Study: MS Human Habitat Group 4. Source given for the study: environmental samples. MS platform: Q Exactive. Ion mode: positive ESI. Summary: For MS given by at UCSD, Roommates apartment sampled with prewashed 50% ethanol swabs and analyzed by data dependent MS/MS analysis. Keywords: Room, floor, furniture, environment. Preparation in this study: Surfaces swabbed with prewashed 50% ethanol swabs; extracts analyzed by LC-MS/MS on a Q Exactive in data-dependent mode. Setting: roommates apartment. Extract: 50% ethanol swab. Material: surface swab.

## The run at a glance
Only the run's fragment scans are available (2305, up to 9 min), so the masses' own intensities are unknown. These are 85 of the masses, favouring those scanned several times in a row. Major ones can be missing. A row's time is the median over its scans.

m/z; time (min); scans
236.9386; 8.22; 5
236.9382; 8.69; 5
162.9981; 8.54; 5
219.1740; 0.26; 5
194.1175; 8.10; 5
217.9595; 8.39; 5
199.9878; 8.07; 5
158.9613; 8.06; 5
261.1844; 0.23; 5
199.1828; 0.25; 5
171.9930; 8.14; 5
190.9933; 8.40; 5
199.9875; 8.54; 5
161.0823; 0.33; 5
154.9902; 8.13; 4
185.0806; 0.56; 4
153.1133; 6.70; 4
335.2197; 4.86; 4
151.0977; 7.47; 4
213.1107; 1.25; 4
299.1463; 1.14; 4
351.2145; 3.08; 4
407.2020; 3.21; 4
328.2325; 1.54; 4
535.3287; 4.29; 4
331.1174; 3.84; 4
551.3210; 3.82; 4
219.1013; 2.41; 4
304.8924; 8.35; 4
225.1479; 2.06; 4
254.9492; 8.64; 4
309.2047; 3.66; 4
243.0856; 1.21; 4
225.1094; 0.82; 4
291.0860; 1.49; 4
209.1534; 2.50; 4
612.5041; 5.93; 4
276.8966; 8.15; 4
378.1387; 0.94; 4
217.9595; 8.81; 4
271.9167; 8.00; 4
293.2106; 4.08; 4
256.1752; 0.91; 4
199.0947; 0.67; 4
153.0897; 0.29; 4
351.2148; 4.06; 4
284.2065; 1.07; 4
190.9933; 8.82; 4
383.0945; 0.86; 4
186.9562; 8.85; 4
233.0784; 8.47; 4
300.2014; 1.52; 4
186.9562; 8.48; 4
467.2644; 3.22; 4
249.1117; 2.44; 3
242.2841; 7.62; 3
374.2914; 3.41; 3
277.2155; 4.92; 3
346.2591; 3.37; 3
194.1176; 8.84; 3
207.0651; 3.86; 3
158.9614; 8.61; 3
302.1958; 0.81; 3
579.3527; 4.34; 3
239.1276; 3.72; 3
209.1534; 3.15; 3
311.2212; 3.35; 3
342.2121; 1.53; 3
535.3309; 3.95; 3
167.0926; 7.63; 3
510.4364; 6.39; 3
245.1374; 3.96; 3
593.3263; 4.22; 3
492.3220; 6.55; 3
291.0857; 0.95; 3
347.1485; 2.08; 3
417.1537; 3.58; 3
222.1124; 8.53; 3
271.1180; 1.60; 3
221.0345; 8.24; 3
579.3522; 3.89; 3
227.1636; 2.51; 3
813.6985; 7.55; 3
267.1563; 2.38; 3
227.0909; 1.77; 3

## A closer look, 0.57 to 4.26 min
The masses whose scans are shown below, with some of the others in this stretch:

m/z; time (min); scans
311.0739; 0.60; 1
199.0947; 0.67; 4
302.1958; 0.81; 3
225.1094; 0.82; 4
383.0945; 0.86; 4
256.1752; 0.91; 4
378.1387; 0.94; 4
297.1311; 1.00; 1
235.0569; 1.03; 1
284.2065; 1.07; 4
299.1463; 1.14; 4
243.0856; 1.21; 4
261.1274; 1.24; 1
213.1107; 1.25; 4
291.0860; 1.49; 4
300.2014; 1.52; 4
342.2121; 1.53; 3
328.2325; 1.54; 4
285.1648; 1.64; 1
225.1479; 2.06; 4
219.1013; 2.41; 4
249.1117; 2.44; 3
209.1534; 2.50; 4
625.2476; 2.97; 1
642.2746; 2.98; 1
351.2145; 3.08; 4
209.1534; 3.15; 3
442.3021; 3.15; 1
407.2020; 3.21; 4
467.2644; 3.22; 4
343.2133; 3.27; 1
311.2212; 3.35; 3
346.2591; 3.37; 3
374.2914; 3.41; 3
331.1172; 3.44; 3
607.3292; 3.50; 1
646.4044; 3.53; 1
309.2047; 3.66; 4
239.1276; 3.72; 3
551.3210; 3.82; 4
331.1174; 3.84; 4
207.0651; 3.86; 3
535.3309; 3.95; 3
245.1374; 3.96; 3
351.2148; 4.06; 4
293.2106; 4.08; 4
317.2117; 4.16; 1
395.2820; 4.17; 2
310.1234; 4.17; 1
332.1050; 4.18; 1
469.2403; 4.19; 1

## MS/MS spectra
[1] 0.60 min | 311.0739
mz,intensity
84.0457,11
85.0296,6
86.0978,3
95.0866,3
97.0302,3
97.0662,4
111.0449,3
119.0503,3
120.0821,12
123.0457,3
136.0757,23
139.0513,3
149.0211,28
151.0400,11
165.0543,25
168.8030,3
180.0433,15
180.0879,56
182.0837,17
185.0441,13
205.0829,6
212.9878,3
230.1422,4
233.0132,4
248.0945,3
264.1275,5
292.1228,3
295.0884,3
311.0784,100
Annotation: Neutral losses: C6H10O5 to 149.0211. By mass alone: 136.0757 C8H10NO+. Possible markers: 136.0757 (tyrosine immonium). No confident formula. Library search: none.

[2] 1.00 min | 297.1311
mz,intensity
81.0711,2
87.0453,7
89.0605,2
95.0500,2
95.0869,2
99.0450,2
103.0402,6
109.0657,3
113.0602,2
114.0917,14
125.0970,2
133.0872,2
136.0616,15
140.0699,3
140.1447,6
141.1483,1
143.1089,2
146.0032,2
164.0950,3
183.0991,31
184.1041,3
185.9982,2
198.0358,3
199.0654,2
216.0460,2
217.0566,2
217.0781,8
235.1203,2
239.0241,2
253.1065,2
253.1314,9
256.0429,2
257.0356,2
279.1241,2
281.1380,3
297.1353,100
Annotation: By mass alone: 136.0616 C5H6N5+, 114.0917 C6H12NO+. Possible markers: 136.0616 (protonated adenine). No confident formula. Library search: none.

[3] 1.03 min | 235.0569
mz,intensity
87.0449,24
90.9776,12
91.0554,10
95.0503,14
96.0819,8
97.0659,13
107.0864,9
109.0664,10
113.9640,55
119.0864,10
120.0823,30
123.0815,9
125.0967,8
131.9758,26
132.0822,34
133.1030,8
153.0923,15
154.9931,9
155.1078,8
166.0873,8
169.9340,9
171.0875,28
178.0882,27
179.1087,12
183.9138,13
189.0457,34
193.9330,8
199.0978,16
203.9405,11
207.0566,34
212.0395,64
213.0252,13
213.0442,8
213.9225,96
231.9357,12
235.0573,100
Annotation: No confident formula. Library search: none.

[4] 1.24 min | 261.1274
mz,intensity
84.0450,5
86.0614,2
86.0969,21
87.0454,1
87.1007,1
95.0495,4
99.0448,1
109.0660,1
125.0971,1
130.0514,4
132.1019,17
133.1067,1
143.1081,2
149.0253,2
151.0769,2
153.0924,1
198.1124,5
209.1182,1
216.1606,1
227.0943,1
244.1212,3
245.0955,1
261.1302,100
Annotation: By mass alone: 132.1019 C6H14NO2+, 95.0495 C6H7O+, 86.0969 C5H12N+, 84.0450 C4H6NO+. Possible markers: 86.0969 (leucine or isoleucine immonium), 84.0450 (glutamate or glutamine fragment). Tentative formulas, best first: C11H21N2O3S+, score 0.08. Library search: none.

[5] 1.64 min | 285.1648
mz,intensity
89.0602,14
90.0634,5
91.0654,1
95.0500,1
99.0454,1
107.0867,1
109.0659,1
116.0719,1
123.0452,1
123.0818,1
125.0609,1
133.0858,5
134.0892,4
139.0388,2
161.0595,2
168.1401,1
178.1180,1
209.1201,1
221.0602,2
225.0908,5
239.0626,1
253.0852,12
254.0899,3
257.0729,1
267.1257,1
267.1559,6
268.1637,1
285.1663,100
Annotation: By mass alone: 133.0858 C6H13O3+, 89.0602 C4H9O2+. Possible markers: 133.0858 (polyethylene glycol unit), 89.0602 (polyethylene glycol unit). No confident formula. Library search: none.

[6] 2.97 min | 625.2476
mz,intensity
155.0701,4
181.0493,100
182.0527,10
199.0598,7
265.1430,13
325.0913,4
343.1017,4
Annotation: [M+H]+ of C30H40O14; a weak lead is COc1cc(C(=O)OCC2OC(OC3CC4(C)COC(C)(C3)C4(O)C=CC(C)=CC(=O)O)C(O)C(O)C2O)cc(OC)c1O or something close to it. Likely class: Tannins.
Peaks:
m/z 343.1017 C15H19O9+
m/z 325.0913 C15H17O8+
m/z 265.1430 C15H21O4+
m/z 199.0598 C9H11O5+
m/z 181.0493 C9H9O4+
m/z 155.0701 C8H11O3+

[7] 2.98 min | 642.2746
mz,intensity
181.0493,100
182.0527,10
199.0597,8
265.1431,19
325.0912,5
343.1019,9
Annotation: Elutes with scan 6, and the two masses fit one molecule, C30H40O14, as [M+H]+ there and [M+NH4]+ here. [M+NH4]+ of C30H40O14; a weak lead is COc1cc(C(=O)OCC2OC(OC3CC4(C)COC(C)(C3)C4(O)C=CC(C)=CC(=O)O)C(O)C(O)C2O)cc(OC)c1O or something close to it.
Peaks:
m/z 343.1019 C15H19O9+
m/z 325.0912 C15H17O8+
m/z 265.1431 C15H21O4+
m/z 199.0597 C9H11O5+
m/z 181.0493 C9H9O4+

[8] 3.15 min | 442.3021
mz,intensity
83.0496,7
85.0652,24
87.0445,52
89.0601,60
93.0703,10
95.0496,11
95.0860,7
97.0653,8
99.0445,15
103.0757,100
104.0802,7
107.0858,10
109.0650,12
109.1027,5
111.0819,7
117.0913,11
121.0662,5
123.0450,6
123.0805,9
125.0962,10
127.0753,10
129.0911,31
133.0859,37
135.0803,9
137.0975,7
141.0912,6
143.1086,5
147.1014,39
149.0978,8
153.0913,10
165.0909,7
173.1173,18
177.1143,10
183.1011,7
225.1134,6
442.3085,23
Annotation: By mass alone: 173.1173 C9H17O3+, 153.0913 C9H13O2+, 147.1014 C7H15O3+, 141.0912 C8H13O2+, 135.0803 C9H11O+, 133.0859 C6H13O3+, 129.0911 C7H13O2+, 127.0753 C7H11O2+, 125.0962 C8H13O+, 123.0805 C8H11O+, 117.0913 C6H13O2+, 109.0650 C7H9O+, 107.0858 C8H11+, 103.0757 C5H11O2+, 99.0445 C5H7O2+, 97.0653 C6H9O+, 95.0860 C7H11+, 95.0496 C6H7O+, 93.0703 C7H9+, 89.0601 C4H9O2+, 87.0445 C4H7O2+, 85.0652 C5H9O+, 83.0496 C5H7O+. Possible markers: 133.0859 (polyethylene glycol unit), 89.0601 (polyethylene glycol unit). Tentative formulas, best first: C20H44NO9+, score 0.34. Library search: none.

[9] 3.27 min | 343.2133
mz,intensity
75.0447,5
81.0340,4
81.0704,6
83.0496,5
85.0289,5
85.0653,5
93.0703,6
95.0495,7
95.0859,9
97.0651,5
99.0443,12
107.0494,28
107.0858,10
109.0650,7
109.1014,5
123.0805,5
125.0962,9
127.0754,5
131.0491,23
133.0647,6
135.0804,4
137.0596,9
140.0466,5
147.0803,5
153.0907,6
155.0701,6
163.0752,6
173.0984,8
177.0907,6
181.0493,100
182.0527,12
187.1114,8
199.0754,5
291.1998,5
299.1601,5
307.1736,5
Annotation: By mass alone: 155.0701 C8H11O3+, 125.0962 C8H13O+, 123.0805 C8H11O+, 109.0650 C7H9O+, 107.0858 C8H11+, 107.0494 C7H7O+, 99.0443 C5H7O2+, 95.0859 C7H11+, 95.0495 C6H7O+, 93.0703 C7H9+, 85.0289 C4H5O2+, 83.0496 C5H7O+, 81.0704 C6H9+. No confident formula. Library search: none.

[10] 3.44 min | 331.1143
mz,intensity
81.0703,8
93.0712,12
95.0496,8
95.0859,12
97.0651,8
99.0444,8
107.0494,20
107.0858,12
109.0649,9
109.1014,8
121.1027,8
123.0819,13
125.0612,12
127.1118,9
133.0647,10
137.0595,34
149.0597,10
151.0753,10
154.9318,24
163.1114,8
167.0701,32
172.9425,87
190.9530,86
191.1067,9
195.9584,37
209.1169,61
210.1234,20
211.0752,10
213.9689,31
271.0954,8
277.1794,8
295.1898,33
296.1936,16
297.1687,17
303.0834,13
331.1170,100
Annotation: Neutral losses: C2H4 to 303.0834. By mass alone: 127.1118 C8H15O+, 109.1014 C8H13+, 109.0649 C7H9O+, 107.0858 C8H11+, 107.0494 C7H7O+, 99.0444 C5H7O2+, 97.0651 C6H9O+, 95.0859 C7H11+, 95.0496 C6H7O+, 81.0703 C6H9+. No confident formula. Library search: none.

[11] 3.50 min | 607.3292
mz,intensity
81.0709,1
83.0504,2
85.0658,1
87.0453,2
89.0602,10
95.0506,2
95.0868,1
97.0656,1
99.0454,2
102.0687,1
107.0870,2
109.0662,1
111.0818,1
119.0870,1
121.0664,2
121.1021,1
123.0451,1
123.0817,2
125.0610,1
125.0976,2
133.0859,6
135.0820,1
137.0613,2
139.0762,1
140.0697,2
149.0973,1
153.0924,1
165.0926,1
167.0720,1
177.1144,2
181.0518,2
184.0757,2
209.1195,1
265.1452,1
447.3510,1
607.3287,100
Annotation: The ion is C27H52NaO13+. This ion alone may not settle the call.

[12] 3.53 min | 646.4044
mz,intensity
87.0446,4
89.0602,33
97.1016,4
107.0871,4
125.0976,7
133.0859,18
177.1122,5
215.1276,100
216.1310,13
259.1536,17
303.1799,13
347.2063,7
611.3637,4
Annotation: By mass alone: 133.0859 C6H13O3+, 89.0602 C4H9O2+. Possible markers: 133.0859 (polyethylene glycol unit), 89.0602 (polyethylene glycol unit). No confident formula. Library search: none.

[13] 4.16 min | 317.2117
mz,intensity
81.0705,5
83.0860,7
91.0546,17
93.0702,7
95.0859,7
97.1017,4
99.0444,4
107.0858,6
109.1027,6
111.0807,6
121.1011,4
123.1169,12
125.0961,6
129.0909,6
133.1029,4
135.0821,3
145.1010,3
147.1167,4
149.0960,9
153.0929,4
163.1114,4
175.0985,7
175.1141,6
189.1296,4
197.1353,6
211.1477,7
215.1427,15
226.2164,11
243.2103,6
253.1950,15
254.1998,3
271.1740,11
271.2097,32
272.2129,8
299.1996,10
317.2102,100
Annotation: C20H29O3+; most likely C20H28O3 as [M+H]+. No structure assigned.
Peaks:
m/z 317.2102 C20H29O3+ (precursor)
m/z 299.1996 C20H27O2+ (H2O lost)
m/z 253.1950 C19H25+ (CH2O2 + H2O lost)
m/z 243.2103 C18H27+ (C2H2O3 lost)
m/z 215.1427 C15H19O+
m/z 211.1477 C16H19+
m/z 163.1114 C11H15O+
m/z 149.0960 C10H13O+
m/z 147.1167 C11H15+
m/z 145.1010 C11H13+
m/z 129.0909 C7H13O2+
m/z 125.0961 C8H13O+
m/z 123.1169 C9H15+
m/z 121.1011 C9H13+
m/z 111.0807 C7H11O+
m/z 107.0858 C8H11+
m/z 99.0444 C5H7O2+
m/z 97.1017 C7H13+
m/z 95.0859 C7H11+
m/z 93.0702 C7H9+
m/z 91.0546 C7H7+
m/z 83.0860 C6H11+
m/z 81.0705 C6H9+

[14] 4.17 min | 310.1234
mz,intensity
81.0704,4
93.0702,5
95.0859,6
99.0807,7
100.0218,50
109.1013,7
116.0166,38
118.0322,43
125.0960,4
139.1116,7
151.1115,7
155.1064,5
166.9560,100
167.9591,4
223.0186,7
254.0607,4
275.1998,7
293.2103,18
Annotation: By mass alone: 151.1115 C10H15O+, 139.1116 C9H15O+, 109.1013 C8H13+, 99.0807 C6H11O+, 95.0859 C7H11+. No confident formula. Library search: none.

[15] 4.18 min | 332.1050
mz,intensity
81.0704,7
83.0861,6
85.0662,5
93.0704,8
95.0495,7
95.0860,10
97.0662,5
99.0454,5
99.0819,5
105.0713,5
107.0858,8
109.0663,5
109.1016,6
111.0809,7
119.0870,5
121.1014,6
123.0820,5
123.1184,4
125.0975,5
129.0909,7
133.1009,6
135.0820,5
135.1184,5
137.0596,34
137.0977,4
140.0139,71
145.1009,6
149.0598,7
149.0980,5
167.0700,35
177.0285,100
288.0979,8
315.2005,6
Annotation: By mass alone: 145.1009 C11H13+, 133.1009 C10H13+, 129.0909 C7H13O2+, 121.1014 C9H13+, 111.0809 C7H11O+, 109.1016 C8H13+, 107.0858 C8H11+, 95.0860 C7H11+, 95.0495 C6H7O+, 93.0704 C7H9+, 83.0861 C6H11+, 81.0704 C6H9+. No confident formula. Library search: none.

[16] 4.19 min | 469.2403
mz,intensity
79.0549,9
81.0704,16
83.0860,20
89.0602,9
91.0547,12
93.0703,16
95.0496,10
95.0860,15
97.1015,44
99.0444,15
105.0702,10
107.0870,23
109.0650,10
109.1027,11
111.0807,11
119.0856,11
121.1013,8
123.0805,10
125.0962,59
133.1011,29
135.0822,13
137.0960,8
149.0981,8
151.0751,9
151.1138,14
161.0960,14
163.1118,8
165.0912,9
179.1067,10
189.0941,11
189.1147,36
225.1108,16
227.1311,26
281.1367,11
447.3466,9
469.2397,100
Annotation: C22H38NaO9+; most likely C22H38O9 as [M+Na]+. No structure assigned. A better scan would help confirm this.
Peaks:
m/z 469.2397 C22H38NaO9+ (precursor)
m/z 281.1367 C13H22NaO5+
m/z 179.1067 C11H15O2+
m/z 165.0912 C10H13O2+
m/z 163.1118 C11H15O+
m/z 161.0960 C11H13O+
m/z 151.0751 C9H11O2+
m/z 137.0960 C9H13O+
m/z 133.1011 C10H13+
m/z 125.0962 C8H13O+
m/z 123.0805 C8H11O+
m/z 121.1013 C9H13+
m/z 119.0856 C9H11+
m/z 111.0807 C7H11O+
m/z 109.0650 C7H9O+
m/z 105.0702 C8H9+
m/z 99.0444 C5H7O2+
m/z 97.1015 C7H13+
m/z 95.0860 C7H11+
m/z 95.0496 C6H7O+
m/z 93.0703 C7H9+
m/z 91.0547 C7H7+
m/z 89.0602 C4H9O2+
m/z 83.0860 C6H11+
m/z 81.0704 C6H9+
m/z 79.0549 C6H7+

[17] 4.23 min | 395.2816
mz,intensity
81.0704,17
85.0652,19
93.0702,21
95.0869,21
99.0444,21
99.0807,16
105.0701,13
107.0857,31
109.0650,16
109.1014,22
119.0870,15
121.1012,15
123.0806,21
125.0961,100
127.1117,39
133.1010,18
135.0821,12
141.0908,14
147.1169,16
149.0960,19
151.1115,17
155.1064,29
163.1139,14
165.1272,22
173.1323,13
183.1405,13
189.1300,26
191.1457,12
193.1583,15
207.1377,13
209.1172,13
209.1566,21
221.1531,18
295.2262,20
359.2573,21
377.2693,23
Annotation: By mass alone: 173.1323 C13H17+, 165.1272 C11H17O+, 155.1064 C9H15O2+, 151.1115 C10H15O+, 149.0960 C10H13O+, 147.1169 C11H15+, 141.0908 C8H13O2+, 133.1010 C10H13+, 127.1117 C8H15O+, 125.0961 C8H13O+, 123.0806 C8H11O+, 121.1012 C9H13+, 109.1014 C8H13+, 109.0650 C7H9O+, 107.0857 C8H11+, 105.0701 C8H9+, 99.0807 C6H11O+, 99.0444 C5H7O2+, 93.0702 C7H9+, 85.0652 C5H9O+, 81.0704 C6H9+. Tentative formulas, best first: C20H43O5S+, score 0.14; C22H40N2O2P+, score 0.08. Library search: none.

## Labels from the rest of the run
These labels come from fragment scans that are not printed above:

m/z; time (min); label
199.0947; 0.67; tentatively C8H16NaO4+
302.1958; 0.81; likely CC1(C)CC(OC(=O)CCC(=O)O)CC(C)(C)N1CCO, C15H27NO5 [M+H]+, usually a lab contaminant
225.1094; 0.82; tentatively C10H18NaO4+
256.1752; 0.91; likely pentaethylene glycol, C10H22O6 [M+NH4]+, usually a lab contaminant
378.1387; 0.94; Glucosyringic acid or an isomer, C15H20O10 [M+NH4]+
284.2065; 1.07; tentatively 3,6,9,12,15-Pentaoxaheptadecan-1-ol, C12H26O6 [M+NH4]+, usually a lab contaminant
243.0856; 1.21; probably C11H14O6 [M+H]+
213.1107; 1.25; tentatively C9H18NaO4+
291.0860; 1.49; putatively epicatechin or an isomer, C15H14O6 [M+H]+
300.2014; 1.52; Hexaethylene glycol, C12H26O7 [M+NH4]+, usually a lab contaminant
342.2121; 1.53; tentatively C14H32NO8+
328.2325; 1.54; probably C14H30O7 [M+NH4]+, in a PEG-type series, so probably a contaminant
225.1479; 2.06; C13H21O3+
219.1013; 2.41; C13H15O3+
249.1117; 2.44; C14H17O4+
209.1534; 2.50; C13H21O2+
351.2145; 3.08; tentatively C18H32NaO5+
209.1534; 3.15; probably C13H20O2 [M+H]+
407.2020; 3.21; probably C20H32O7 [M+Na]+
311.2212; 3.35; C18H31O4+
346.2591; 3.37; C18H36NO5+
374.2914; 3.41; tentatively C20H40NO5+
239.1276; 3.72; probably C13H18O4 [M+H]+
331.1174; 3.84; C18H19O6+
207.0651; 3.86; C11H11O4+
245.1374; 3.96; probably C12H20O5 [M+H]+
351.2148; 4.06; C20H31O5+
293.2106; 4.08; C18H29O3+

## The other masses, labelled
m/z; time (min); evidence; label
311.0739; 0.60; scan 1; unlabelled
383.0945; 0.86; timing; probably [M+Na]+ of the molecule that gives 378.1387 (Glucosyringic acid or an isomer)
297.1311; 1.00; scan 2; unlabelled
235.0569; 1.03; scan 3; unlabelled
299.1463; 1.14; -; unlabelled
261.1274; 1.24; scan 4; unlabelled
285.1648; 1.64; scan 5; unlabelled
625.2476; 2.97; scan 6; tentatively COc1cc(C(=O)OCC2OC(OC3CC4(C)COC(C)(C3)C4(O)C=CC(C)=CC(=O)O)C(O)C(O)C2O)cc(OC)c1O or an isomer, C30H40O14 [M+H]+
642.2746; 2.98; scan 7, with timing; probably [M+NH4]+ of the molecule that gives 625.2476 (C30H40O14)
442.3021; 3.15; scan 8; unlabelled
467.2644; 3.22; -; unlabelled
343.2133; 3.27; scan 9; unlabelled
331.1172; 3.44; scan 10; unlabelled
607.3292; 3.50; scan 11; probably C27H52NaO13+
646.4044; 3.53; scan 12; unlabelled
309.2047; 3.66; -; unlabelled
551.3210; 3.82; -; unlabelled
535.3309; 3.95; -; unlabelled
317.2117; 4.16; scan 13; probably C20H28O3 [M+H]+
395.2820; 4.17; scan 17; unlabelled
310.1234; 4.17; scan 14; unlabelled
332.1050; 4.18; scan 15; unlabelled
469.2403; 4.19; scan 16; probably C22H38O9 [M+Na]+

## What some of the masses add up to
- At 0.94 min, 2 masses probably come from one molecule, Glucosyringic acid or an isomer (C15H20O10): 378.1387 [M+NH4]+ and 383.0945 [M+Na]+.
- At 2.97 min, 2 masses probably come from one molecule, tentatively COc1cc(C(=O)OCC2OC(OC3CC4(C)COC(C)(C3)C4(O)C=CC(C)=CC(=O)O)C(O)C(O)C2O)cc(OC)c1O or an isomer (C30H40O14): 625.2476 [M+H]+ and 642.2746 [M+NH4]+.